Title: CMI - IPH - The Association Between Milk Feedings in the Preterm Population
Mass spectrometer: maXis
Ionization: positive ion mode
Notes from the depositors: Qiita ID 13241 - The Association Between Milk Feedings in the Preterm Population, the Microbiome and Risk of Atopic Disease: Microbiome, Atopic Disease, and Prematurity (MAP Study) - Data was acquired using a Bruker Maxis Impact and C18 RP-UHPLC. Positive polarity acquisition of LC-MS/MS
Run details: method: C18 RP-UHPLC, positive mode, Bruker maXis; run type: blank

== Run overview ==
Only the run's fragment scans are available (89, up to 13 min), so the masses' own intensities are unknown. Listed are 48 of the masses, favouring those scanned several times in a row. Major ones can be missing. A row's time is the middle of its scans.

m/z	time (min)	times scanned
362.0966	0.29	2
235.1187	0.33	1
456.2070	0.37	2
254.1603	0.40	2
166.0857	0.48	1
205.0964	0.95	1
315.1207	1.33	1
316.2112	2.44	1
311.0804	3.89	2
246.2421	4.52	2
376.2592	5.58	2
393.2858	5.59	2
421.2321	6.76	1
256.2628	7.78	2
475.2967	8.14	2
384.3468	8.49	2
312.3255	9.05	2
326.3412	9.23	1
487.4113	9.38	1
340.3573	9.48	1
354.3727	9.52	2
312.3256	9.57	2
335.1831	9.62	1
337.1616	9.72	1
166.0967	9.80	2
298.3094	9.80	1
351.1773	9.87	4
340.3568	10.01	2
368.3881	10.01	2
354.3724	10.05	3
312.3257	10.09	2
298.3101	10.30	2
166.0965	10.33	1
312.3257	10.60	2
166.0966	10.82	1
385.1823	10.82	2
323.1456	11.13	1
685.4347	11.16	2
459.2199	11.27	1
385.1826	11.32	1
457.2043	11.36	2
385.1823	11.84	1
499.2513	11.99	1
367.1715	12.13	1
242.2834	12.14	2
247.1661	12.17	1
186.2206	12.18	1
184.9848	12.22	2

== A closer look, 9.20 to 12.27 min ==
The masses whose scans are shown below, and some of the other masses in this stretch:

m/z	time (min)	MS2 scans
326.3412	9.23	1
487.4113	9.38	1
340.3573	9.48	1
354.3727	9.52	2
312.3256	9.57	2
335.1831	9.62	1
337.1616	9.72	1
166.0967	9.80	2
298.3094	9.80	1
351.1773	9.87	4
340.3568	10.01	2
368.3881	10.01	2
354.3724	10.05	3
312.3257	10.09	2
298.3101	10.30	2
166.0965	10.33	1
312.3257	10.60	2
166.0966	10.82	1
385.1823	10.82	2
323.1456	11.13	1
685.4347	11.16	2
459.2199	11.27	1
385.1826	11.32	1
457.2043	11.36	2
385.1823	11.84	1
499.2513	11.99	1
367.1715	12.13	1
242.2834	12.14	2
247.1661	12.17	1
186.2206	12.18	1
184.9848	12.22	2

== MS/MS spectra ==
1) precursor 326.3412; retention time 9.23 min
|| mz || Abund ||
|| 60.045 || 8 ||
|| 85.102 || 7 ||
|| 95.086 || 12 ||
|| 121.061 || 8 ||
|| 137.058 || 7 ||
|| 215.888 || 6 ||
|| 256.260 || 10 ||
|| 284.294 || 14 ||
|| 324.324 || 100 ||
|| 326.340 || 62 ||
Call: Tentative composition C21H44NO+.

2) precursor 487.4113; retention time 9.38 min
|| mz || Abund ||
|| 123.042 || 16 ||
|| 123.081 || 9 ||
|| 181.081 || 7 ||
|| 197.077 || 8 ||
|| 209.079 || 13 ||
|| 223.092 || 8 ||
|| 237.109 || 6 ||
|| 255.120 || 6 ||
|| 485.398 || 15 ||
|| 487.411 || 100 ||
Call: By mass alone: 123.081 C8H11O+.

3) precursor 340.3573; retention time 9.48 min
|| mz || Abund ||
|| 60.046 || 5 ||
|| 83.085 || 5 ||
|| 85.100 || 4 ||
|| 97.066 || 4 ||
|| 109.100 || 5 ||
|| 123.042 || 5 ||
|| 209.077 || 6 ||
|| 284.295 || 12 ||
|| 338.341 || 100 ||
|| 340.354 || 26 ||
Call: Ion C22H46NO+, likely [M+H]+ of C22H45NO; structure open.

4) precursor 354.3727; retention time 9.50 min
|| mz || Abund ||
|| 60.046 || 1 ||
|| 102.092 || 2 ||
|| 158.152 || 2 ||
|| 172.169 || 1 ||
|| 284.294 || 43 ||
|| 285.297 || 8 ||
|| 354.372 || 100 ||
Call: Ion C23H48NO+, likely [M+H]+ of C23H47NO; structure open. Confidence 0.98.
Peak formulas, by exact mass:
- m/z 102.092 C5H12NO+
- m/z 284.294 C18H38NO+
- m/z 354.372 C23H48NO+ precursor

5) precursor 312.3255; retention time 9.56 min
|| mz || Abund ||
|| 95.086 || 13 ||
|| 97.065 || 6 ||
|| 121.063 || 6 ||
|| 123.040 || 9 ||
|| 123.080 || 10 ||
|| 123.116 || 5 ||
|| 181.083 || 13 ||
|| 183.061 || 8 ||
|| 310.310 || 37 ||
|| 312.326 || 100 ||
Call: Ion C20H42NO+, likely [M+H]+ of C20H41NO; structure open.

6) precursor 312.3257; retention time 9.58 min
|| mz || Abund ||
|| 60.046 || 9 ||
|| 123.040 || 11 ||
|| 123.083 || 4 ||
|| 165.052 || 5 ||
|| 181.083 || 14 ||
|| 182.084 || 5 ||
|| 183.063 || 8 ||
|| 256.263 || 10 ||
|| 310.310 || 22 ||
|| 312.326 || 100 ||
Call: Tentative composition C20H42NO+. A better scan would help confirm this.

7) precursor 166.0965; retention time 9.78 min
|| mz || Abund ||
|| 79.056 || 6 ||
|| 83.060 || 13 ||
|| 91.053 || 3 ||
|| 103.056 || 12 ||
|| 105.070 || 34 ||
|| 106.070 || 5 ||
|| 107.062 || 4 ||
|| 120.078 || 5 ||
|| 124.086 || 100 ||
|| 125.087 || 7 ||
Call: Tentative composition C8H12N3O+. Confidence 0.63.
Peak formulas, by exact mass:
- m/z 83.060 C4H7N2+
- m/z 124.086 C6H10N3+

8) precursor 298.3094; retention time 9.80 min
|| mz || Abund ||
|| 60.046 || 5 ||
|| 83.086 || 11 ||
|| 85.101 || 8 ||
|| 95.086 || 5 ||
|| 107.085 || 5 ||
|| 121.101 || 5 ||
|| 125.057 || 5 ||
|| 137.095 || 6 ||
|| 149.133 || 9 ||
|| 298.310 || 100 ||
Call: Tentative composition C19H40NO+. A better scan would help confirm this.

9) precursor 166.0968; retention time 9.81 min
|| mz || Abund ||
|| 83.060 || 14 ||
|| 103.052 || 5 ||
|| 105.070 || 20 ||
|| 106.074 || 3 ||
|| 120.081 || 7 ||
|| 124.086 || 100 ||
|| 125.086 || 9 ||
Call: Tentative composition C8H12N3O+. Confidence 0.63.
Peak formulas, by exact mass:
- m/z 83.060 C4H7N2+
- m/z 124.086 C6H10N3+

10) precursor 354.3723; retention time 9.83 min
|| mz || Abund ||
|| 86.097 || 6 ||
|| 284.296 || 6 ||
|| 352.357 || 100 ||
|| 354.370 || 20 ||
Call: Ion formula C23H48NO+; adduct and structure open.

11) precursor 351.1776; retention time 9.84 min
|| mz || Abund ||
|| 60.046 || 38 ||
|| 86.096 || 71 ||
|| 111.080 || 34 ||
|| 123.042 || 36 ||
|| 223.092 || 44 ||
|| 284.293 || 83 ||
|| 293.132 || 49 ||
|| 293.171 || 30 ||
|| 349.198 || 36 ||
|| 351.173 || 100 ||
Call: By mass alone: 86.096 C5H12N+. Possible markers: 86.096 (leucine or isoleucine immonium).

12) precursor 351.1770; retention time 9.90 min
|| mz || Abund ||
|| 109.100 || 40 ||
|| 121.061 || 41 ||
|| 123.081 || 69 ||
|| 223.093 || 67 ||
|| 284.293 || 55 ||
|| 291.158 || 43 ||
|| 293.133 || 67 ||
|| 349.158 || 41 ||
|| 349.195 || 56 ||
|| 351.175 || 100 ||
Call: Tentative composition C17H28NaO6+. A better scan would help confirm this. Confidence 0.74.
Peak formulas, by exact mass:
- m/z 109.100 C8H13+
- m/z 123.081 C8H11O+
- m/z 223.093 C10H16NaO4+
- m/z 351.175 C17H28NaO6+ precursor

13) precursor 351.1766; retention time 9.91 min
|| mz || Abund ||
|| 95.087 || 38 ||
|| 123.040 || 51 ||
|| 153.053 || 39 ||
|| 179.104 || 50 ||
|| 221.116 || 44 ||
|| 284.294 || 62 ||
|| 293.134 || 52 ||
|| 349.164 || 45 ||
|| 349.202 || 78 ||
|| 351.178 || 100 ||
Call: Tentative composition C17H28NaO6+. A better scan would help confirm this. Confidence 0.72.
Peak formulas, by exact mass:
- m/z 123.040 C5H8NaO2+
- m/z 153.053 C8H9O3+
- m/z 179.104 C9H16NaO2+
- m/z 293.134 C14H22NaO5+
- m/z 351.178 C17H28NaO6+ precursor

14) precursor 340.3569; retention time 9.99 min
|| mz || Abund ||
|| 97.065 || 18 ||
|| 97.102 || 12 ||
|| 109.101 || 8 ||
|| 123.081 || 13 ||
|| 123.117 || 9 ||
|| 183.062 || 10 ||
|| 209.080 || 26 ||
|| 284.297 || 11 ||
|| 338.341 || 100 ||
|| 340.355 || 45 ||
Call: Ion formula C22H46NO+; adduct and structure open.

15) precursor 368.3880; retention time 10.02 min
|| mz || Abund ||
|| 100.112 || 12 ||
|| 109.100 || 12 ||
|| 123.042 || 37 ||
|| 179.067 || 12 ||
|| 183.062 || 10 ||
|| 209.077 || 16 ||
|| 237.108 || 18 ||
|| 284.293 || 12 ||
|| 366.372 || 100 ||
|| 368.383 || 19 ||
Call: By mass alone: 109.100 C8H13+, 100.112 C6H14N+.

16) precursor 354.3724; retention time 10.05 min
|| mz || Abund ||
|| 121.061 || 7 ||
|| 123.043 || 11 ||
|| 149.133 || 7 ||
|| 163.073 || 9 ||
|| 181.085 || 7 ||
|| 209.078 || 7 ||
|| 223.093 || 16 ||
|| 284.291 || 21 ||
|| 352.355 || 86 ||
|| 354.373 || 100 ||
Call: Ion formula C23H48NO+; adduct and structure open. A better scan would help confirm this.

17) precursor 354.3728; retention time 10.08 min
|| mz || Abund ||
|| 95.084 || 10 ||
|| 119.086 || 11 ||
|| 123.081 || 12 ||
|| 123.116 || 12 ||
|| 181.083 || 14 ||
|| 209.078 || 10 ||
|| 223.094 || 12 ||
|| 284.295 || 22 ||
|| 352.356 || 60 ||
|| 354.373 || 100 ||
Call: Ion formula C23H48NO+; adduct and structure open.

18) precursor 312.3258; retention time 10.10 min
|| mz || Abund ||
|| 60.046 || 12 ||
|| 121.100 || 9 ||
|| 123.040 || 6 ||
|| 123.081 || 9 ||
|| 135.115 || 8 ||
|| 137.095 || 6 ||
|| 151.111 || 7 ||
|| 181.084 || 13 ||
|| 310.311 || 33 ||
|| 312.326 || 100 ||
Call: Tentative composition C20H42NO+. A better scan would help confirm this.

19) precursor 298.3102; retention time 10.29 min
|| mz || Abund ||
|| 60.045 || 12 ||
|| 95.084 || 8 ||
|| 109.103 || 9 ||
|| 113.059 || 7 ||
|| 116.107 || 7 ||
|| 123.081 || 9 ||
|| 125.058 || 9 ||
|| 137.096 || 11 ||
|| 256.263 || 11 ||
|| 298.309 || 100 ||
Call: Tentative composition C19H40NO+.

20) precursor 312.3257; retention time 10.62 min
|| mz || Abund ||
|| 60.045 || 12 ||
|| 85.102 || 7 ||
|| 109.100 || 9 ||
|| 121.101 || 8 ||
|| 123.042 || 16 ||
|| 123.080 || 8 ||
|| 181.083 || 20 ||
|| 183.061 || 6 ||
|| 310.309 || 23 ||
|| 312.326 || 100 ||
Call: Ion C20H42NO+, likely [M+H]+ of C20H41NO; structure open.

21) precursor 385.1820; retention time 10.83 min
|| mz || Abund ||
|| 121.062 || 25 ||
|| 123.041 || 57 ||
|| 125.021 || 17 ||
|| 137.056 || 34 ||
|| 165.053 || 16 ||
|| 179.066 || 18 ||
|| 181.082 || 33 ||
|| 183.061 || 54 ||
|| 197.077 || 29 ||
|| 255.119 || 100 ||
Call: Tentative composition C17H30NaO8+. Confidence 0.60.
Peak formulas, by exact mass:
- m/z 121.062 C6H10NaO+
- m/z 123.041 C5H8NaO2+
- m/z 125.021 C4H6NaO3+
- m/z 137.056 C6H10NaO2+
- m/z 179.066 C8H12NaO3+
- m/z 181.082 C8H14NaO3+
- m/z 183.061 C7H12NaO4+
- m/z 197.077 C8H14NaO4+
- m/z 255.119 C11H20NaO5+

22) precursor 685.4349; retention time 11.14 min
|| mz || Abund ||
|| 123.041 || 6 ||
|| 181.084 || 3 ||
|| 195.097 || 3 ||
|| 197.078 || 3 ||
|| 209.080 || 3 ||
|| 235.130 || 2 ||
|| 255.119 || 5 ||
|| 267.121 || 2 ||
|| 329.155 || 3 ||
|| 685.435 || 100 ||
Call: Ion formula C42H63NaO4P+; adduct and structure open. This ion alone may not settle the call.

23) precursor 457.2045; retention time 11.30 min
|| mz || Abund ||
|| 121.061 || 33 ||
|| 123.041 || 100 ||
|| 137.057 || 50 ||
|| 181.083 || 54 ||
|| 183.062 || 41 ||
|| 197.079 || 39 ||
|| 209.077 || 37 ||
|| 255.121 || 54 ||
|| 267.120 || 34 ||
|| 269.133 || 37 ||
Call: Tentative composition C20H34NaO10+. This spectrum alone may not be enough to confirm it. Confidence 0.66.
Peak formulas, by exact mass:
- m/z 121.061 C6H10NaO+
- m/z 123.041 C5H8NaO2+
- m/z 137.057 C6H10NaO2+
- m/z 181.083 C8H14NaO3+
- m/z 183.062 C7H12NaO4+
- m/z 197.079 C8H14NaO4+
- m/z 209.077 C9H14NaO4+
- m/z 267.120 C12H20NaO5+

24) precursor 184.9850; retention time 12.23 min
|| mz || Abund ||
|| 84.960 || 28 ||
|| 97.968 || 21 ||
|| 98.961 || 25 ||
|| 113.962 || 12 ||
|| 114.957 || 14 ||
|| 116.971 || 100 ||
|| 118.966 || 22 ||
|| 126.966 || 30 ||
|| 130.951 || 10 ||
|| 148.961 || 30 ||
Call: Likely inorganic or metal-containing ion. Confidence 0.80.

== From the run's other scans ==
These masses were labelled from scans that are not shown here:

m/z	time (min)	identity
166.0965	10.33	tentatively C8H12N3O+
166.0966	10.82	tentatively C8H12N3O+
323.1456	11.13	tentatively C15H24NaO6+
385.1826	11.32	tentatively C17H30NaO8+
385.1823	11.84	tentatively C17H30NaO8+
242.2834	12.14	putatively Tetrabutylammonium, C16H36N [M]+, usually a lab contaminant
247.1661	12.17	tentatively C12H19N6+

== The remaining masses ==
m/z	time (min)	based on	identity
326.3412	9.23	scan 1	tentatively C21H44NO+
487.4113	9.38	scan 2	not assigned
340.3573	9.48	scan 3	probably C22H45NO [M+H]+
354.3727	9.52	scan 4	probably C23H47NO [M+H]+
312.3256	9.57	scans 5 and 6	probably C20H41NO [M+H]+
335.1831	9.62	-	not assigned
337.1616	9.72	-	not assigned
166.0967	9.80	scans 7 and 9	tentatively C8H12N3O+
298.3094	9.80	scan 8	tentatively C19H40NO+
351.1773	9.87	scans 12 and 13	tentatively C17H28NaO6+
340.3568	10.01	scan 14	probably C22H46NO+
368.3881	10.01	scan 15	not assigned
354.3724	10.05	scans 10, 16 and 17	probably C23H48NO+
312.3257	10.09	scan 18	tentatively C20H42NO+
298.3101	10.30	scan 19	tentatively C19H40NO+
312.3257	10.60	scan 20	probably C20H41NO [M+H]+
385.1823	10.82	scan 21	tentatively C17H30NaO8+
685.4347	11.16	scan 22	probably C42H63NaO4P+
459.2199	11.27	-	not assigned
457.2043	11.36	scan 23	tentatively C20H34NaO10+
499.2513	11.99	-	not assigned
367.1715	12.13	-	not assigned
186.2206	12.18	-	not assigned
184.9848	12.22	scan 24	probably an inorganic or metal-containing ion